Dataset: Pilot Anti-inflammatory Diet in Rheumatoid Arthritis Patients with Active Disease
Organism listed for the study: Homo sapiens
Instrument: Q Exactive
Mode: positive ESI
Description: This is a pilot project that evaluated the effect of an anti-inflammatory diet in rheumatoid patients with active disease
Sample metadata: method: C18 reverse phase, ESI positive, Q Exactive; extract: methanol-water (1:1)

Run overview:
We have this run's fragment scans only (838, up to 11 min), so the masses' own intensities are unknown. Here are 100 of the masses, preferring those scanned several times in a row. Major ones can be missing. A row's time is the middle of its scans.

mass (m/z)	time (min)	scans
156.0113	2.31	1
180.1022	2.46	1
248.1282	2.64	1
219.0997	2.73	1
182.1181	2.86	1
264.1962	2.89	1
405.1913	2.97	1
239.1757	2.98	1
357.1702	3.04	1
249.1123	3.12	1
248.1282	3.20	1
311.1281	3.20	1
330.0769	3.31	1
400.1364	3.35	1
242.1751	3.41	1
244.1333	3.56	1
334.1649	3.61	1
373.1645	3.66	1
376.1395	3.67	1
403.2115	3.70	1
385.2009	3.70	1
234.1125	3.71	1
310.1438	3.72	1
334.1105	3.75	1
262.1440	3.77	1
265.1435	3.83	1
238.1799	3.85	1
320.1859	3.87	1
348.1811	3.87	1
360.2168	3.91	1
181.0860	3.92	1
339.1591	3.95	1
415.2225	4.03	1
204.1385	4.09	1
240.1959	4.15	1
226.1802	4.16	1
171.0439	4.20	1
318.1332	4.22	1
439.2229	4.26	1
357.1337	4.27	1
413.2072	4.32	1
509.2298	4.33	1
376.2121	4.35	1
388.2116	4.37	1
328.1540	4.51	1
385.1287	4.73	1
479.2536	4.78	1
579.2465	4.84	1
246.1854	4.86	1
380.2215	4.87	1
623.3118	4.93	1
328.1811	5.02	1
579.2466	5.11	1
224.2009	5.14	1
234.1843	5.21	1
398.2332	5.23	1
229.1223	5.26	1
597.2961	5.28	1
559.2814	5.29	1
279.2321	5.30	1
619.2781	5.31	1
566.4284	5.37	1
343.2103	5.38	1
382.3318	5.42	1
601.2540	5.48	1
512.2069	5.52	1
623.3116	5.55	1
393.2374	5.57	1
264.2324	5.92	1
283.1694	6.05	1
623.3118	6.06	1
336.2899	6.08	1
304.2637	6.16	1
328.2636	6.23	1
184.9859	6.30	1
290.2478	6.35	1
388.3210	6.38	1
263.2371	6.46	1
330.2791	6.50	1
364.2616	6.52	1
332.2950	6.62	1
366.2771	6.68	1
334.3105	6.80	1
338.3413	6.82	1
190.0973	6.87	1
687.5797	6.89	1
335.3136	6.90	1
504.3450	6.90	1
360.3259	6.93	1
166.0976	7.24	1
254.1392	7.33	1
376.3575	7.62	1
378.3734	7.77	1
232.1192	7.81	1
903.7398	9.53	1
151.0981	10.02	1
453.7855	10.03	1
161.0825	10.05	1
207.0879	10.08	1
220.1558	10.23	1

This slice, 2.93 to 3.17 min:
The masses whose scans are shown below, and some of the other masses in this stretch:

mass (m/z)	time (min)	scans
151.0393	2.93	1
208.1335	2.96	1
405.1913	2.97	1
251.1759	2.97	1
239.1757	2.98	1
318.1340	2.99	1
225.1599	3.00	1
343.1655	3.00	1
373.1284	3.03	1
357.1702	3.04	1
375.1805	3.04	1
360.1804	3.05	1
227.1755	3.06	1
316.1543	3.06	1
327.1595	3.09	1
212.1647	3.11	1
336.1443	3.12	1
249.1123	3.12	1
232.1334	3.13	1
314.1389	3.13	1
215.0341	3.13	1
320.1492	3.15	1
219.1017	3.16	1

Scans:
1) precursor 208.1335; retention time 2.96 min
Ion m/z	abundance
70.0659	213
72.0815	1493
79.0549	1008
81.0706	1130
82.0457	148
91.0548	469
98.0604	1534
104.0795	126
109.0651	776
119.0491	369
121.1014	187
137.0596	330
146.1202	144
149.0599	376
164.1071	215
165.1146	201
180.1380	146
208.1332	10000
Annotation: Composition C12H18NO2+; not identified further. Estimated probability 0.97.
Peak assignments: 208.1332 = precursor; 180.1380 = C11H18NO+ (loss of CO); 165.1146 = C10H15NO+•; 164.1071 = C10H14NO+ (loss of C2H4O); 149.0599 = C9H9O2+ (loss of C3H9N); 137.0596 = C8H9O2+ (loss of C4H9N); 121.1014 = C9H13+ (loss of C3H5NO2); 119.0491 = C8H7O+ (loss of C4H11NO); 109.0651 = C7H9O+ (loss of C5H9NO); 98.0604 = C5H8NO+; 91.0548 = C7H7+; 81.0706 = C6H9+; 79.0549 = C6H7+; 72.0815 = C4H10N+; 70.0659 = C4H8N+

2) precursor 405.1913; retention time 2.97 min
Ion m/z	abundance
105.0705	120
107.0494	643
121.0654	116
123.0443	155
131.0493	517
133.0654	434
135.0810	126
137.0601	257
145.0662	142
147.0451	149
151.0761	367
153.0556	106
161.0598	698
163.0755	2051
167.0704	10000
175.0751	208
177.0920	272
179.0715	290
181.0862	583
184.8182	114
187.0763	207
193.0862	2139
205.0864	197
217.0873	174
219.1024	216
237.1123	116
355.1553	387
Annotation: Composition C22H29O7+; not identified further. Estimated probability 1.00.
Peak assignments: 193.0862 = C11H13O3+; 181.0862 = C10H13O3+; 167.0704 = C9H11O3+; 163.0755 = C10H11O2+; 161.0598 = C10H9O2+; 133.0654 = C9H9O+; 131.0493 = C9H7O+; 107.0494 = C7H7O+

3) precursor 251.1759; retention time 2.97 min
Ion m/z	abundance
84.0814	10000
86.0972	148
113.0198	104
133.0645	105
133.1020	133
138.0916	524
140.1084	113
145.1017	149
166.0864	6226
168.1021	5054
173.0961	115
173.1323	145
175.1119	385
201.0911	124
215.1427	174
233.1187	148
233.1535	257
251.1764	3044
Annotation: Composition C14H23N2O2+; not identified further. Estimated probability 0.98.
Peak assignments: 251.1764 = precursor; 168.1021 = C9H14NO2+ (loss of C5H9N); 166.0864 = C9H12NO2+ (loss of C5H11N); 138.0916 = C8H12NO+; 84.0814 = C5H10N+

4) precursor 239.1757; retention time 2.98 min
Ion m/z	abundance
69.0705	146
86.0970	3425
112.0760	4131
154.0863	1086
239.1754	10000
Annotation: Tentatively 1,3-di(piperidin-1-yl)propane-1,3-dione, O=C(CC(=O)N1CCCCC1)N1CCCCC1 (C13H22N2O2, [M+H]+). Estimated probability 0.51.
Ranked candidates for C13H22N2O2 [M+H]+: 1,3-di(piperidin-1-yl)propane-1,3-dione, O=C(CC(=O)N1CCCCC1)N1CCCCC1 (0.51); not listed (0.49)
Peak assignments: 239.1754 = precursor; 154.0863 = C8H12NO2+ (loss of C5H11N); 112.0760 = C6H10NO+; 86.0970 = C5H12N+

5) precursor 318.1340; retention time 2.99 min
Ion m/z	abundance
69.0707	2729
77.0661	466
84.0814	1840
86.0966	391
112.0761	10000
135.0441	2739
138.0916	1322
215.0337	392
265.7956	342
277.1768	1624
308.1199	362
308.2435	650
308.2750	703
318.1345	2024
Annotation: Tentative formulas, best first: C17H20NO5+ 0.86. The first would be C17H19NO5 as [M+H]+. Assuming C17H20NO5+: peaks explained: 138.0916 C8H12NO+, 135.0441 C8H7O2+, 112.0761 C6H10NO+, 84.0814 C5H10N+, 69.0707 C5H9+.

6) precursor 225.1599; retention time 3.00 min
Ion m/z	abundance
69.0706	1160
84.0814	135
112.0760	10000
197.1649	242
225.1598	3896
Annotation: C12H21N2O2+; most likely C12H20N2O2 as [M+H]+. No structure assigned. Estimated probability 0.71.
Ranked candidates for C12H20N2O2 [M+H]+: 1,2-di(piperidin-1-yl)ethane-1,2-dione, O=C(C(=O)N1CCCCC1)N1CCCCC1 (0.48); not listed (0.52)
Peak assignments: 225.1598 = precursor; 112.0760 = C6H10NO+; 69.0706 = C5H9+

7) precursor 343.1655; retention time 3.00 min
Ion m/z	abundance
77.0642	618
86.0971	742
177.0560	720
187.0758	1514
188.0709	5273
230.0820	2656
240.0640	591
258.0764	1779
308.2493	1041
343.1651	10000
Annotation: Ion formula probably C19H23N2O4+. Estimated probability 0.69.
Peak assignments: 343.1651 = precursor; 258.0764 = C14H12NO4+ (loss of C5H11N); 230.0820 = C13H12NO3+; 188.0709 = C11H10NO2+; 187.0758 = C12H11O2+; 86.0971 = C5H12N+

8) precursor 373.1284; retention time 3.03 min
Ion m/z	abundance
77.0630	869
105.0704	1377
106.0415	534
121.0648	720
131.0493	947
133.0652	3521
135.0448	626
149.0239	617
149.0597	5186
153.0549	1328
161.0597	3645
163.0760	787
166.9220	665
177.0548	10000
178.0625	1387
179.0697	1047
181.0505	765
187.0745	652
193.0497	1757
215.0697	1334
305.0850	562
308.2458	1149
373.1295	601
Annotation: C20H21O7+; most likely C20H20O7 as [M+H]+. No structure assigned. Estimated probability 0.76.
Peak assignments: 373.1295 = precursor; 193.0497 = C10H9O4+; 181.0505 = C9H9O4+; 179.0697 = C10H11O3+; 178.0625 = C10H10O3+•; 177.0548 = C10H9O3+; 163.0760 = C10H11O2+; 161.0597 = C10H9O2+; 153.0549 = C8H9O3+; 149.0597 = C9H9O2+; 149.0239 = C8H5O3+; 135.0448 = C8H7O2+; 133.0652 = C9H9O+; 131.0493 = C9H7O+; 121.0648 = C8H9O+; 105.0704 = C8H9+

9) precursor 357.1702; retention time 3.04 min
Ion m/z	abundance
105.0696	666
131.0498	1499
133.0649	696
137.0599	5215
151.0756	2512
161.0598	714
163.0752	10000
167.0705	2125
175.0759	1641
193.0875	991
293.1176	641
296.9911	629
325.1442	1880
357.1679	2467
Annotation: Level 3: related to the [M+H-2H2O]+ ion of Secoisolariciresinol, COc1cc(CC(CO)C(CO)Cc2ccc(O)c(OC)c2)ccc1O, with +CH2O (+30.0106 Da). Ion formula C21H25O5+. Treat the relationship as a lead only.
Peak assignments: 357.1679 = precursor; 325.1442 = C20H21O4+ (loss of CH4O); 293.1176 = C19H17O3+; 175.0759 = C11H11O2+; 167.0705 = C9H11O3+; 163.0752 = C10H11O2+; 161.0598 = C10H9O2+; 151.0756 = C9H11O2+; 137.0599 = C8H9O2+; 133.0649 = C9H9O+; 131.0498 = C9H7O+; 105.0696 = C8H9+

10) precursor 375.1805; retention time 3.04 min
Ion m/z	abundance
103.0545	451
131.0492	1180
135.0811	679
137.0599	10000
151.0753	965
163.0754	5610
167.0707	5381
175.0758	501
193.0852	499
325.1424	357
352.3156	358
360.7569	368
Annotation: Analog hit: Secoisolariciresinol | COc1cc(CC(CO)C(CO)Cc2ccc(O)c(OC)c2)ccc1O | [M+H-H2O]+ | delta +30.0106 | +CH2O. Ion formula C21H27O6+. The scaffold is a hypothesis.
Peak assignments: 175.0758 = C11H11O2+; 167.0707 = C9H11O3+; 163.0754 = C10H11O2+; 151.0753 = C9H11O2+; 137.0599 = C8H9O2+; 135.0811 = C9H11O+; 131.0492 = C9H7O+; 103.0545 = C8H7+

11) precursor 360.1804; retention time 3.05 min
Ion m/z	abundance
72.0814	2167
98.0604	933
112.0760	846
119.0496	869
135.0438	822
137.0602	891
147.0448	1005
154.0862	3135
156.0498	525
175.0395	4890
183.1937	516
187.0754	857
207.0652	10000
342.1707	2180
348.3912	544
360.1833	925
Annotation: C20H26NO5+; most likely C20H25NO5 as [M+H]+. No structure assigned. Estimated probability 0.71. Class: Cinnamic acids and derivatives.
Peak assignments: 360.1833 = precursor; 342.1707 = C20H24NO4+ (loss of H2O); 207.0652 = C11H11O4+; 187.0754 = C12H11O2+; 175.0395 = C10H7O3+; 154.0862 = C8H12NO2+; 147.0448 = C9H7O2+; 137.0602 = C8H9O2+; 135.0438 = C8H7O2+; 119.0496 = C8H7O+; 112.0760 = C6H10NO+; 98.0604 = C5H8NO+; 72.0814 = C4H10N+

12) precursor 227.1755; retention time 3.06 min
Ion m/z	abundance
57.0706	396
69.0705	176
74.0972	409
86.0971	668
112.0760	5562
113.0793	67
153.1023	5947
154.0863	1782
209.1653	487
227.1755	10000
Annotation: Composition C12H23N2O2+; not identified further. Estimated probability 0.98. Class: Piperidines.
Peak assignments: 227.1755 = precursor; 209.1653 = C12H21N2O+ (loss of H2O); 154.0863 = C8H12NO2+ (loss of C4H11N); 153.1023 = C8H13N2O+ (loss of C4H10O); 112.0760 = C6H10NO+; 86.0971 = C5H12N+; 74.0972 = C4H12N+; 57.0706 = C4H9+

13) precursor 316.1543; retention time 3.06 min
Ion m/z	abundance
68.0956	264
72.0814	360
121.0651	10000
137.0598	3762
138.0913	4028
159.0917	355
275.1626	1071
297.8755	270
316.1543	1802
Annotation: Composition C18H22NO4+; not identified further. Estimated probability 1.00. Class: Phenols.
Peak assignments: 316.1543 = precursor; 138.0913 = C8H12NO+; 137.0598 = C8H9O2+; 121.0651 = C8H9O+

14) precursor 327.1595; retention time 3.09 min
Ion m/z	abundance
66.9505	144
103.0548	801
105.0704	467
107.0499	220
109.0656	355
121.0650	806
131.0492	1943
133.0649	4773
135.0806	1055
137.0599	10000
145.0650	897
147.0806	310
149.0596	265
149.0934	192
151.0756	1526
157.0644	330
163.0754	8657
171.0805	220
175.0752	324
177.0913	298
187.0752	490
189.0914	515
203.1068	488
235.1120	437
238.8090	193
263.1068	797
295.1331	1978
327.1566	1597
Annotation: Composition C20H23O4+; not identified further. Estimated probability 1.00.
Peak assignments: 327.1566 = precursor; 295.1331 = C19H19O3+ (loss of CH4O); 263.1068 = C18H15O2+; 235.1120 = C17H15O+ (loss of C3H8O3); 203.1068 = C13H15O2+; 189.0914 = C12H13O2+; 187.0752 = C12H11O2+; 163.0754 = C10H11O2+; 151.0756 = C9H11O2+; 145.0650 = C10H9O+; 137.0599 = C8H9O2+; 135.0806 = C9H11O+; 133.0649 = C9H9O+; 131.0492 = C9H7O+; 121.0650 = C8H9O+; 105.0704 = C8H9+; 103.0548 = C8H7+

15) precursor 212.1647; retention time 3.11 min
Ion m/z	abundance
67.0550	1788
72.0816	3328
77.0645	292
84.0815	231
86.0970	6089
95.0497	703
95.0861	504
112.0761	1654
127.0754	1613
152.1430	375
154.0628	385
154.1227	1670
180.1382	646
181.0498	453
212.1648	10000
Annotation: Composition C12H22NO2+; not identified further. Estimated probability 0.98.
Peak assignments: 212.1648 = precursor; 180.1382 = C11H18NO+ (loss of CH4O); 154.1227 = C9H16NO+ (loss of C3H6O); 152.1430 = C10H18N+ (loss of C2H4O2); 127.0754 = C7H11O2+ (loss of C5H11N); 112.0761 = C6H10NO+; 95.0861 = C7H11+; 95.0497 = C6H7O+; 86.0970 = C5H12N+; 72.0816 = C4H10N+; 67.0550 = C5H7+

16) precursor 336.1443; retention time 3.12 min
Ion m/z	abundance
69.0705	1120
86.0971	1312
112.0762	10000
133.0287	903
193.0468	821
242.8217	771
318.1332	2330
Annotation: Ion formula probably C17H22NO6+. Estimated probability 0.71.
Peak assignments: 318.1332 = C17H20NO5+ (loss of H2O); 133.0287 = C8H5O2+; 112.0762 = C6H10NO+; 86.0971 = C5H12N+; 69.0705 = C5H9+

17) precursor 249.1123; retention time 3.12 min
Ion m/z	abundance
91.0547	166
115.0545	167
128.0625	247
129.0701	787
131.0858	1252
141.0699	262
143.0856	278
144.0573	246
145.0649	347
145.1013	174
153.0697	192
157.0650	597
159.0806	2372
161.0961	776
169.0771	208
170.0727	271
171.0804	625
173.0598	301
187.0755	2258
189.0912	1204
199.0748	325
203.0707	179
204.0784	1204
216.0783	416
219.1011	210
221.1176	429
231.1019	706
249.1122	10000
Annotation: Composition C14H17O4+; not identified further. Estimated probability 1.00.
Peak assignments: 249.1122 = precursor; 231.1019 = C14H15O3+ (loss of H2O); 221.1176 = C13H17O3+ (loss of CO); 219.1011 = C13H15O3+ (loss of CH2O); 216.0783 = C13H12O3+•; 204.0784 = C12H12O3+•; 203.0707 = C12H11O3+ (loss of C2H6O); 199.0748 = C13H11O2+; 189.0912 = C12H13O2+ (loss of C2H4O2); 187.0755 = C12H11O2+ (loss of C2H6O2); 173.0598 = C11H9O2+ (loss of C3H8O2); 171.0804 = C12H11O+ (loss of C2H6O3); 170.0727 = C12H10O+•; 161.0961 = C11H13O+ (loss of C3H4O3); 159.0806 = C11H11O+ (loss of C3H6O3); 157.0650 = C11H9O+ (loss of C3H8O3); 153.0697 = C12H9+; 145.1013 = C11H13+; 145.0649 = C10H9O+; 144.0573 = C10H8O+•; 143.0856 = C11H11+; 141.0699 = C11H9+; 131.0858 = C10H11+; 129.0701 = C10H9+; 128.0625 = C10H8+•; 115.0545 = C9H7+; 91.0547 = C7H7+

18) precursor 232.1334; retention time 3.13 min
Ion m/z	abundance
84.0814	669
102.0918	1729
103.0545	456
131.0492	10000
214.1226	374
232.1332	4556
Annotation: C14H18NO2+; most likely C14H17NO2 as [M+H]+. No structure assigned. Estimated probability 0.90. Class: Cinnamic acids and derivatives.
Ranked candidates for C14H17NO2 [M+H]+: O=C(C=Cc1ccccc1)N1CCCC1CO (0.35); 1-(3-ethyl-3-hydroxyazetidin-1-yl)-3-phenylprop-2-en-1-one, CCC1(O)CN(C(=O)C=Cc2ccccc2)C1 (0.11); 1-(2-methylmorpholin-4-yl)-3-phenylprop-2-en-1-one, CC1CN(C(=O)C=Cc2ccccc2)CCO1 (0.06); 1-(2-methoxypyrrolidin-1-yl)-3-phenylprop-2-en-1-one, COC1CCCN1C(=O)C=Cc1ccccc1 (0.04); O=C(C=Cc1ccccc1)N1CCC(CO)C1 (0.04); not listed (0.40)
Peak assignments: 232.1332 = precursor; 131.0492 = C9H7O+; 103.0545 = C8H7+; 102.0918 = C5H12NO+; 84.0814 = C5H10N+

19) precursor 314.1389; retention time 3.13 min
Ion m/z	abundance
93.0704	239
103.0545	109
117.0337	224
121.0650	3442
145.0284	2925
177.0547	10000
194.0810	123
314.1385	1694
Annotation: [M+H]+, C18H19NO4, COc1cc(C=CC(=O)NCCc2ccc(O)cc2)ccc1O, feruloyltyramine [level 2].
Peak assignments: 314.1385 = precursor; 194.0810 = C10H12NO3+ from *NC(=O)C=Cc1ccc(O)c(OC)c1; 177.0547 = C10H9O3+ feruloyl acylium; 145.0284 = C9H5O2+; 121.0650 = C8H9O+ from *CCc1ccc(O)cc1; 117.0337 = C8H5O+; 103.0545 = C8H7+; 93.0704 = C7H9+

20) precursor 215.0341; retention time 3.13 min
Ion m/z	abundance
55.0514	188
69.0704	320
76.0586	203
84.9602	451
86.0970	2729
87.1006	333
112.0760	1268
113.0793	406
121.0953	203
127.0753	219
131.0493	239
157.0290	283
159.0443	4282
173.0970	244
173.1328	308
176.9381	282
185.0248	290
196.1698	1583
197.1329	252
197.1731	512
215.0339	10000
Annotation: No confident match or formula.

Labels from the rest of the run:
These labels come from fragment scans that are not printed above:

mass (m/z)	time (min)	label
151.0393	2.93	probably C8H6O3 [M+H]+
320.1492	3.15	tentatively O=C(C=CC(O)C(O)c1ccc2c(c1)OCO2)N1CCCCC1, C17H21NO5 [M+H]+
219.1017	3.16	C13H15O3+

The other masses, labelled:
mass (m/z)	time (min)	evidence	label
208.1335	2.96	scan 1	C12H18NO2+
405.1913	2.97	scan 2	C22H29O7+
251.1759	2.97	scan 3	C14H23N2O2+
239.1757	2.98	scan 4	tentatively 1,3-di(piperidin-1-yl)propane-1,3-dione, C13H22N2O2 [M+H]+
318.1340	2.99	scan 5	unknown
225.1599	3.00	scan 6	probably C12H20N2O2 [M+H]+
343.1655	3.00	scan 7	tentatively C19H23N2O4+
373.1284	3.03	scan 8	probably C20H20O7 [M+H]+
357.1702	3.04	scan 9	C21H25O5+
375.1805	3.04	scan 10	C21H27O6+
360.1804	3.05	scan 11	probably C20H25NO5 [M+H]+
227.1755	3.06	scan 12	C12H23N2O2+
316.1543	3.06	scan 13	C18H22NO4+
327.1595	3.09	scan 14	C20H23O4+
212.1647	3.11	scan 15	C12H22NO2+
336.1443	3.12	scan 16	tentatively C17H22NO6+
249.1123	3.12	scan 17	C14H17O4+
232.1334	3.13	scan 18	probably C14H17NO2 [M+H]+
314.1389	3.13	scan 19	putatively feruloyltyramine, C18H19NO4 [M+H]+
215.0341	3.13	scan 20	unknown